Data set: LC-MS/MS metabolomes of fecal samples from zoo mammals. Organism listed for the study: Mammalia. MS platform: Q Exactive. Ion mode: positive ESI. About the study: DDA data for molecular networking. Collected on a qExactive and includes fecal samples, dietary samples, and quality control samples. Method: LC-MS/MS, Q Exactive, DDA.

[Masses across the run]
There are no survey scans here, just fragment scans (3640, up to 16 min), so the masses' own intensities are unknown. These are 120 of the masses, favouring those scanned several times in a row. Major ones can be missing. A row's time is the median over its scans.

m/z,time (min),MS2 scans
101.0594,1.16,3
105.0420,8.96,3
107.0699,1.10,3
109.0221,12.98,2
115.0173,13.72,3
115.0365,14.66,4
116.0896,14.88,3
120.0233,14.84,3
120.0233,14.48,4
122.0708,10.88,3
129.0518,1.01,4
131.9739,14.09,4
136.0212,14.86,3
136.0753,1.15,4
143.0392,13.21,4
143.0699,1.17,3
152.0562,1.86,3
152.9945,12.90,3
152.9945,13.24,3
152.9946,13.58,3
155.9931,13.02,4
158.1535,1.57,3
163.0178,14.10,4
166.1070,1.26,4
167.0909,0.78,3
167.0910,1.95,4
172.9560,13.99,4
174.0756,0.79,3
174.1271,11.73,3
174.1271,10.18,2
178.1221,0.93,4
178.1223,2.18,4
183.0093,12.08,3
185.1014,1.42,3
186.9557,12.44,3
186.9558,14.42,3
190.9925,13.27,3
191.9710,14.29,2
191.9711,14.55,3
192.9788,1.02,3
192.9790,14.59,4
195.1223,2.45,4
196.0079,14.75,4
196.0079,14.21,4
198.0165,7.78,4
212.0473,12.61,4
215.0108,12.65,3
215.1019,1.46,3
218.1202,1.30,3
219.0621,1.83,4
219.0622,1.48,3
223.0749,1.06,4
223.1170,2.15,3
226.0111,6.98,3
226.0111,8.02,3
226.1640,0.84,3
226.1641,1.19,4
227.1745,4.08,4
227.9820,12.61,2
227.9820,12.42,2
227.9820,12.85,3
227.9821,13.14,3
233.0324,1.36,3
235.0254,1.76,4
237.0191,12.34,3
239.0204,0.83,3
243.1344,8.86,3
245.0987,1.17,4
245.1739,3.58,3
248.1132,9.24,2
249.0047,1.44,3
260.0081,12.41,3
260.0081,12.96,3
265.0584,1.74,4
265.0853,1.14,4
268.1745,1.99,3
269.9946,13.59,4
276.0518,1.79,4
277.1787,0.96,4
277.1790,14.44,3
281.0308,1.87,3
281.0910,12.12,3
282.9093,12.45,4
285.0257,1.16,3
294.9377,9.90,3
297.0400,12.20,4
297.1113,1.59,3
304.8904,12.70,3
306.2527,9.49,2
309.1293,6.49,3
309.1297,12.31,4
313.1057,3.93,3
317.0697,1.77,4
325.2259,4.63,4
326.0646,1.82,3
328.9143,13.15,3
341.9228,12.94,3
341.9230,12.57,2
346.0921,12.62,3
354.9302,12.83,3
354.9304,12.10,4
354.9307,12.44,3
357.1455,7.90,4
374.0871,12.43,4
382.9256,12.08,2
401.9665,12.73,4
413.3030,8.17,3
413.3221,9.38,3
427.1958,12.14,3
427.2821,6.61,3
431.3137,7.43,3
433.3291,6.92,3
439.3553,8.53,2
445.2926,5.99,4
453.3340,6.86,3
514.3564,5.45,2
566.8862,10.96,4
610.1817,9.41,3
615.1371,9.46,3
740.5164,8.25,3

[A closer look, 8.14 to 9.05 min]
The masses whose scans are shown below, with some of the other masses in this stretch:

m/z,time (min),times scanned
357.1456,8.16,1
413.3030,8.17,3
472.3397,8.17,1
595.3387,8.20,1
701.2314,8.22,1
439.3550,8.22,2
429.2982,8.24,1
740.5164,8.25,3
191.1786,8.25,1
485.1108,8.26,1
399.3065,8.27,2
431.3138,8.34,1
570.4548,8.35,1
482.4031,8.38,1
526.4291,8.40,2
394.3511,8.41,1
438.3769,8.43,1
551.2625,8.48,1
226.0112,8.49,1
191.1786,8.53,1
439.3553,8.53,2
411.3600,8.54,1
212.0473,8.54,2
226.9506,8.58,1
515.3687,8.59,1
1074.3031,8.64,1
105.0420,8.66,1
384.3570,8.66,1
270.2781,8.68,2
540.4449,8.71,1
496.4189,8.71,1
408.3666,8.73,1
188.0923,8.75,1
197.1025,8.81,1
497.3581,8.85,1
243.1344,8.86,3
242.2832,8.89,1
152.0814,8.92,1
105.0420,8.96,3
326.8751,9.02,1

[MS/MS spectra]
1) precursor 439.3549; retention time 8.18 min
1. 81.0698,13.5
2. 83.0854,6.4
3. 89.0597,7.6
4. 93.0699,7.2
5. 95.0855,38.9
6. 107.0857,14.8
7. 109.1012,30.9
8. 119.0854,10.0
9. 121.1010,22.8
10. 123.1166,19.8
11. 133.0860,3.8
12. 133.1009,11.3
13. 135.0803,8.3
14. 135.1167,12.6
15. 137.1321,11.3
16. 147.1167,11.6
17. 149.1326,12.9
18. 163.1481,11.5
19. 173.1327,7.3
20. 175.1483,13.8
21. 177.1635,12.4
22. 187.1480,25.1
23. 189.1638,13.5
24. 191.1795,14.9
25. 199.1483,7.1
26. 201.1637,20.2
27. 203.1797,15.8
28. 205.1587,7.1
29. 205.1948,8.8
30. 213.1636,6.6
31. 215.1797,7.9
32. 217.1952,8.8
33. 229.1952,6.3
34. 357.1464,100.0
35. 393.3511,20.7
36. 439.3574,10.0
C30H47O2+; most likely C30H46O2 as [M+H]+. No structure assigned.
Peaks:
- 439.3574 = C30H47O2+ precursor
- 393.3511 = C29H45+ loss of CH2O2
- 229.1952 = C17H25+
- 217.1952 = C16H25+
- 215.1797 = C16H23+
- 213.1636 = C16H21+
- 205.1948 = C15H25+
- 205.1587 = C14H21O+
- 203.1797 = C15H23+
- 201.1637 = C15H21+
- 199.1483 = C15H19+
- 191.1795 = C14H23+
- 189.1638 = C14H21+
- 187.1480 = C14H19+
- 177.1635 = C13H21+
- 175.1483 = C13H19+
- 173.1327 = C13H17+
- 163.1481 = C12H19+
- 149.1326 = C11H17+
- 147.1167 = C11H15+
- 137.1321 = C10H17+
- 135.1167 = C10H15+
- 135.0803 = C9H11O+
- 133.1009 = C10H13+
- 123.1166 = C9H15+
- 121.1010 = C9H13+
- 119.0854 = C9H11+
- 109.1012 = C8H13+
- 107.0857 = C8H11+
- 95.0855 = C7H11+
- 93.0699 = C7H9+
- 83.0854 = C6H11+
- 81.0698 = C6H9+

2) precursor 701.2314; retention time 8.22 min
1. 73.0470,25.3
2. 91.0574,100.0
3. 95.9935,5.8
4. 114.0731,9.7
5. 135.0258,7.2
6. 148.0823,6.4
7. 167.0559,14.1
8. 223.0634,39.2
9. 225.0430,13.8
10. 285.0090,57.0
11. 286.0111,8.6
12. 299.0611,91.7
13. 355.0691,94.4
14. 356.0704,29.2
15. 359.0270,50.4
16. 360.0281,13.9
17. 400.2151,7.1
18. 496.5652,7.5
Likely siloxane background ion.

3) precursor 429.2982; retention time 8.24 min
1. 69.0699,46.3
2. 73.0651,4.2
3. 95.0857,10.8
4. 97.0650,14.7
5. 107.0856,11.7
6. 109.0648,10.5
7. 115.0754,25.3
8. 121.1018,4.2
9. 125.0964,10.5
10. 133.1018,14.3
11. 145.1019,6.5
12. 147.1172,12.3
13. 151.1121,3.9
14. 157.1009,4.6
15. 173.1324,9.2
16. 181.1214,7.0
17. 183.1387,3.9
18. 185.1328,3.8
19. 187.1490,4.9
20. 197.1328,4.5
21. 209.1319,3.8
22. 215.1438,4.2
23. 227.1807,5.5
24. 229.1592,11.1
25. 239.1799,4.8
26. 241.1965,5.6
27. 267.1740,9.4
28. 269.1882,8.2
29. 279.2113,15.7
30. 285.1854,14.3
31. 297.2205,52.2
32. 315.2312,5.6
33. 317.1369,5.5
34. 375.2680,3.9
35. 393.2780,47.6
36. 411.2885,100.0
Ion formula C27H41O4+; adduct and structure open.
Peaks:
- 411.2885 = C27H39O3+ loss of H2O
- 393.2780 = C27H37O2+ loss of 2 H2O
- 315.2312 = C21H31O2+ loss of C6H10O2
- 297.2205 = C21H29O+ loss of C6H12O3
- 285.1854 = C19H25O2+ loss of C8H16O2
- 279.2113 = C21H27+ loss of C6H14O4
- 267.1740 = C19H23O+ loss of C8H18O3
- 239.1799 = C18H23+ loss of C9H18O4
- 229.1592 = C16H21O+
- 215.1438 = C15H19O+
- 197.1328 = C15H17+
- 181.1214 = C11H17O2+
- 173.1324 = C13H17+
- 157.1009 = C12H13+
- 147.1172 = C11H15+
- 145.1019 = C11H13+
- 133.1018 = C10H13+
- 125.0964 = C8H13O+
- 121.1018 = C9H13+
- 115.0754 = C6H11O2+
- 109.0648 = C7H9O+
- 107.0856 = C8H11+
- 97.0650 = C6H9O+
- 95.0857 = C7H11+
- 73.0651 = C4H9O+
- 69.0699 = C5H9+

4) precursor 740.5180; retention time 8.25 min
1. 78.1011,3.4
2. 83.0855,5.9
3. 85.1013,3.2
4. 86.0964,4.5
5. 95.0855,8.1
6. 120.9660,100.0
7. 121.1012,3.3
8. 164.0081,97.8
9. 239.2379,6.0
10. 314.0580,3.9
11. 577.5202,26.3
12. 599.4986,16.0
Ion formula C39H76NNaO8P+; adduct and structure open. Class: Glycerophospholipids.
Peaks:
- 599.4986 = C37H68NaO4+ loss of C2H8NO4P
- 577.5202 = C37H69O4+ loss of C2H7NNaO4P
- 164.0081 = C2H8NNaO4P+
- 95.0855 = C7H11+
- 86.0964 = C5H12N+
- 83.0855 = C6H11+

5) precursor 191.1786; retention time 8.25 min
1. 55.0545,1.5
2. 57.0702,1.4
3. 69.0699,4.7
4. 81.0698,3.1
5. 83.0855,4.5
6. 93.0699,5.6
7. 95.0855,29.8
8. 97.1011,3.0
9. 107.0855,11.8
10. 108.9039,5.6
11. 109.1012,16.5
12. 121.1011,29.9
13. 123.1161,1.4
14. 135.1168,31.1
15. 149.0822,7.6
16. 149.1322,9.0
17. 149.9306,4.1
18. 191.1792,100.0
Ion formula C14H23+; adduct and structure open.
Peaks:
- 191.1792 = C14H23+ precursor
- 149.1322 = C11H17+ loss of C3H6
- 135.1168 = C10H15+ loss of C4H8
- 123.1161 = C9H15+ loss of C5H8
- 121.1011 = C9H13+ loss of C5H10
- 109.1012 = C8H13+ loss of C6H10
- 107.0855 = C8H11+ loss of C6H12
- 97.1011 = C7H13+ loss of C7H10
- 95.0855 = C7H11+ loss of C7H12
- 93.0699 = C7H9+ loss of C7H14
- 83.0855 = C6H11+ loss of C8H12
- 81.0698 = C6H9+ loss of C8H14
- 69.0699 = C5H9+ loss of C9H14
- 57.0702 = C4H9+ loss of C10H14
- 55.0545 = C4H7+ loss of C10H16

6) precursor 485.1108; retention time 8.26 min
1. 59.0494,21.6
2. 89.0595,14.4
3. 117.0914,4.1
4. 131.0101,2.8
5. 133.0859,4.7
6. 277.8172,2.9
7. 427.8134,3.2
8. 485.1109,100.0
Tentative composition C23H21F3N2NaO3S+. Another ion of the same compound would help confirm this.
Peaks:
- 485.1109 = C23H21F3N2NaO3S+ precursor
- 117.0914 = C6H13O2+
- 59.0494 = C3H7O+

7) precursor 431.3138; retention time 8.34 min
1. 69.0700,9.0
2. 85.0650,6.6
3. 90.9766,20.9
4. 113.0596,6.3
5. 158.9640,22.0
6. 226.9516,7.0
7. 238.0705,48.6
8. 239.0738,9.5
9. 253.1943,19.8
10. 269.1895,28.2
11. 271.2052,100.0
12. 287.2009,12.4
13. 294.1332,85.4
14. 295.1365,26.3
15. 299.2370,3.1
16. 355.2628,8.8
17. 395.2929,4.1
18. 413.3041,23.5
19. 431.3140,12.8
Ion formula C27H43O4+; adduct and structure open.

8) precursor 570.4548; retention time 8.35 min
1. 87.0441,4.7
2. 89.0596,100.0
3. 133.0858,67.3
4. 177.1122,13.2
C29H64NO9+; most likely C29H60O9 as [M+NH4]+. No structure assigned. Class: Organooxygen compounds.
Possible structures for C29H60O9 [M+NH4]+ (probability):
- CCCCCCCCCCCC(C)OCCOCCOCCOCCOCCOCCOCCOCCO (0.26)
- CCCCCCCCCCCCCOCCOCCOCCOCCOCCOCCOCCOCCO (0.14)
- CCCCCCCCCCC(CC)OCCOCCOCCOCCOCCOCCOCCOCCO (in silico) (0.04)
- CCCCCCC(CCCCCC)OCCOCCOCCOCCOCCOCCOCCOCCO (in silico) (0.03)
- something else (0.53)
Peaks:
- 177.1122 = C8H17O4+
- 133.0858 = C6H13O3+
- 89.0596 = C4H9O2+
- 87.0441 = C4H7O2+

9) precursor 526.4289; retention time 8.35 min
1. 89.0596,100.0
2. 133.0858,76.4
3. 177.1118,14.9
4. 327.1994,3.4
C27H60NO8+; most likely C27H56O8 as [M+NH4]+. No structure assigned. Class: Organooxygen compounds.
Possible structures for C27H56O8 [M+NH4]+ (probability):
- CCCCCCCCCCCCCOCCOCCOCCOCCOCCOCCOCCO (0.19)
- CCCCCCCCCCCC(C)OCCOCCOCCOCCOCCOCCOCCO (in silico) (0.10)
- something else (0.71)

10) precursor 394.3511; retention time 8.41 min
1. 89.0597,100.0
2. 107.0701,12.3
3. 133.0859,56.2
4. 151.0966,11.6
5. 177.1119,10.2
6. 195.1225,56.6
C21H48NO5+; most likely C21H44O5 as [M+NH4]+. No structure assigned. Class: Organooxygen compounds.
Possible structures for C21H44O5 [M+NH4]+ (probability):
- 2-[2-[2-(2-tridecoxyethoxy)ethoxy]ethoxy]ethanol, CCCCCCCCCCCCCOCCOCCOCCOCCO (0.13)
- 2-[2-[2-(2-tridecan-7-yloxyethoxy)ethoxy]ethoxy]ethanol, CCCCCCC(CCCCCC)OCCOCCOCCOCCO (0.06)
- CCCCCCCCCCCC(C)OCCOCCOCCOCCO (in silico) (0.04)
- something else (0.77)
Peaks:
- 195.1225 = C8H19O5+ loss of C13H29N
- 151.0966 = C6H15O4+
- 107.0701 = C4H11O3+

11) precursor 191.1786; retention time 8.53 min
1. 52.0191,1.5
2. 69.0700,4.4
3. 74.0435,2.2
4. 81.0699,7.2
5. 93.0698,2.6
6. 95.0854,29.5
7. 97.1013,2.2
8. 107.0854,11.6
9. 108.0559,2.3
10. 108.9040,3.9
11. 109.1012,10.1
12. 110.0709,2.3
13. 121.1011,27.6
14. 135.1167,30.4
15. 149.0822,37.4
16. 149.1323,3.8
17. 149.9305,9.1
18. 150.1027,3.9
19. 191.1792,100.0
Ion formula C14H23+; adduct and structure open.
Peaks:
- 191.1792 = C14H23+ precursor
- 149.1323 = C11H17+ loss of C3H6
- 135.1167 = C10H15+ loss of C4H8
- 121.1011 = C9H13+ loss of C5H10
- 109.1012 = C8H13+ loss of C6H10
- 107.0854 = C8H11+ loss of C6H12
- 97.1013 = C7H13+ loss of C7H10
- 95.0854 = C7H11+ loss of C7H12
- 93.0698 = C7H9+ loss of C7H14
- 81.0699 = C6H9+ loss of C8H14
- 69.0700 = C5H9+ loss of C9H14

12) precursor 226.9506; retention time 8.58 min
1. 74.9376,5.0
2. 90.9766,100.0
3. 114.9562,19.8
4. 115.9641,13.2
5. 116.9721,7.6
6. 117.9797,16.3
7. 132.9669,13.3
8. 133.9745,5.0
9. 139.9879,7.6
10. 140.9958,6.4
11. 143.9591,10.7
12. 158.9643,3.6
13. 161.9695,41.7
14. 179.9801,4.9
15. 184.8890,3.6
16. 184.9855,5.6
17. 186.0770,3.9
Likely salt cluster ion.

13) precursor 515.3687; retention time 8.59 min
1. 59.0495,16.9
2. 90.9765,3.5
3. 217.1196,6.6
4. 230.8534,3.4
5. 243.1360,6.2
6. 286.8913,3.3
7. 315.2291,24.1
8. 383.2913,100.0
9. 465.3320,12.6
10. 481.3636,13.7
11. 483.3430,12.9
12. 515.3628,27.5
Losses from the precursor: CH4O to 483.3430. Fragments with one fitting formula: 59.0495 C3H7O+. Ranked ion formulas (unconfirmed): C30H52NaO5+, score 0.15. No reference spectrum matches.

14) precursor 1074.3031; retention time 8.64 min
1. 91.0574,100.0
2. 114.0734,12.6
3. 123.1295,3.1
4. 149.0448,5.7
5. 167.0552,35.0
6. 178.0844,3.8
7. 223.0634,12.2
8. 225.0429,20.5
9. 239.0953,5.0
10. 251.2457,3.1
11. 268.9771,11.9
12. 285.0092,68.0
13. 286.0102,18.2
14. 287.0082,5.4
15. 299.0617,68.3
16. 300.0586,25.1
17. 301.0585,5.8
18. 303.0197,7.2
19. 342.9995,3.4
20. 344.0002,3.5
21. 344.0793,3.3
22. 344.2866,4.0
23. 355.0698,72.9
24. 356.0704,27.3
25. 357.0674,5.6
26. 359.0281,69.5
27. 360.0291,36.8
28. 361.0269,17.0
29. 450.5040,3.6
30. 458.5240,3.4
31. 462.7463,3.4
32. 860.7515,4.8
Likely siloxane background ion.

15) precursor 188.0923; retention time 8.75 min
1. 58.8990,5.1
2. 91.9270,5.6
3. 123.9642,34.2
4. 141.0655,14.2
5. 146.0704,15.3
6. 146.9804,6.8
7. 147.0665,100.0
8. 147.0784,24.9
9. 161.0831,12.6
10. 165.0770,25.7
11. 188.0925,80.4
Ion formula C9H10N5+; adduct and structure open. A better scan would help confirm this.
Peaks:
- 188.0925 = C9H10N5+ precursor
- 147.0784 = C8H9N3+•
- 147.0665 = C7H7N4+ loss of C2H3N
- 146.0704 = C8H8N3+ loss of CH2N2

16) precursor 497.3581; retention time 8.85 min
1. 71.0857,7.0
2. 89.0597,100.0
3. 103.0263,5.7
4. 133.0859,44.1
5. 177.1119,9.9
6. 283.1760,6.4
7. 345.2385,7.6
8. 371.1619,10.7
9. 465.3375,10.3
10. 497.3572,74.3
C30H50NaO4+; most likely C30H50O4 as [M+Na]+. No structure assigned. A better scan would help confirm this.
Peaks:
- 497.3572 = C30H50NaO4+ precursor
- 345.2385 = C20H34NaO3+ loss of C10H16O
- 71.0857 = C5H11+

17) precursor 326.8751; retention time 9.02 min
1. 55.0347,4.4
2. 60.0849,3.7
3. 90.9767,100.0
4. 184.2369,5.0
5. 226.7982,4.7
Likely inorganic or metal-containing ion.

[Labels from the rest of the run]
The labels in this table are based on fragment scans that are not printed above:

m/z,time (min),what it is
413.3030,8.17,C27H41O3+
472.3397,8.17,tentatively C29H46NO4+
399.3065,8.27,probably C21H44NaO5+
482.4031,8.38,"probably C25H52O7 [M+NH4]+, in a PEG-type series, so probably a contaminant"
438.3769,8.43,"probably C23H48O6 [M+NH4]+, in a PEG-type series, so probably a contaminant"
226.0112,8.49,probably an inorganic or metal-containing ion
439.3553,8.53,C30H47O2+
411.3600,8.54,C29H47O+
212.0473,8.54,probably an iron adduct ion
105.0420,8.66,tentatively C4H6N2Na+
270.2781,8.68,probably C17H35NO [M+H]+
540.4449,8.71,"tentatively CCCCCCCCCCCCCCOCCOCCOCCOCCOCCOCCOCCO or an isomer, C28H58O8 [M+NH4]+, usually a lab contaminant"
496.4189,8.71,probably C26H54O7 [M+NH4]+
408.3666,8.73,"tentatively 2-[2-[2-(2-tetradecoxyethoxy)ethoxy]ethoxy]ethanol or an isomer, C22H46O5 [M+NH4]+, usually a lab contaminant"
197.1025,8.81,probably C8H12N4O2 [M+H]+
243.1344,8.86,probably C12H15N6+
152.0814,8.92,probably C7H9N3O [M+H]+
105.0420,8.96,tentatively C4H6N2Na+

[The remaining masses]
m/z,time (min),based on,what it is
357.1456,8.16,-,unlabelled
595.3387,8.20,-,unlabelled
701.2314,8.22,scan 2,probably a siloxane background ion
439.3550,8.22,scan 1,probably C30H46O2 [M+H]+
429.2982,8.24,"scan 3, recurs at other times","C27H41O4+ (perhaps background, or a peak's tail)"
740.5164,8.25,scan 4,C39H76NNaO8P+
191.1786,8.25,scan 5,C14H23+
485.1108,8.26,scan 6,tentatively C23H21F3N2NaO3S+
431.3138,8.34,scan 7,probably C27H43O4+
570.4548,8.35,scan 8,"probably C29H60O9 [M+NH4]+, in a PEG-type series, so probably a contaminant"
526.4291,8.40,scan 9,"probably C27H56O8 [M+NH4]+, in a PEG-type series, so probably a contaminant"
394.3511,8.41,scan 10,"probably C21H44O5 [M+NH4]+, in a PEG-type series, so probably a contaminant"
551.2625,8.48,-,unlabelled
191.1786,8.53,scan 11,C14H23+
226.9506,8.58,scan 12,probably a salt cluster ion
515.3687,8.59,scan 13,unlabelled
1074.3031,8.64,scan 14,probably a siloxane background ion
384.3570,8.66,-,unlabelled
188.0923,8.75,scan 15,probably C9H10N5+
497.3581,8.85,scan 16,probably C30H50O4 [M+Na]+
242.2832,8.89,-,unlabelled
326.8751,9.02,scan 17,probably an inorganic or metal-containing ion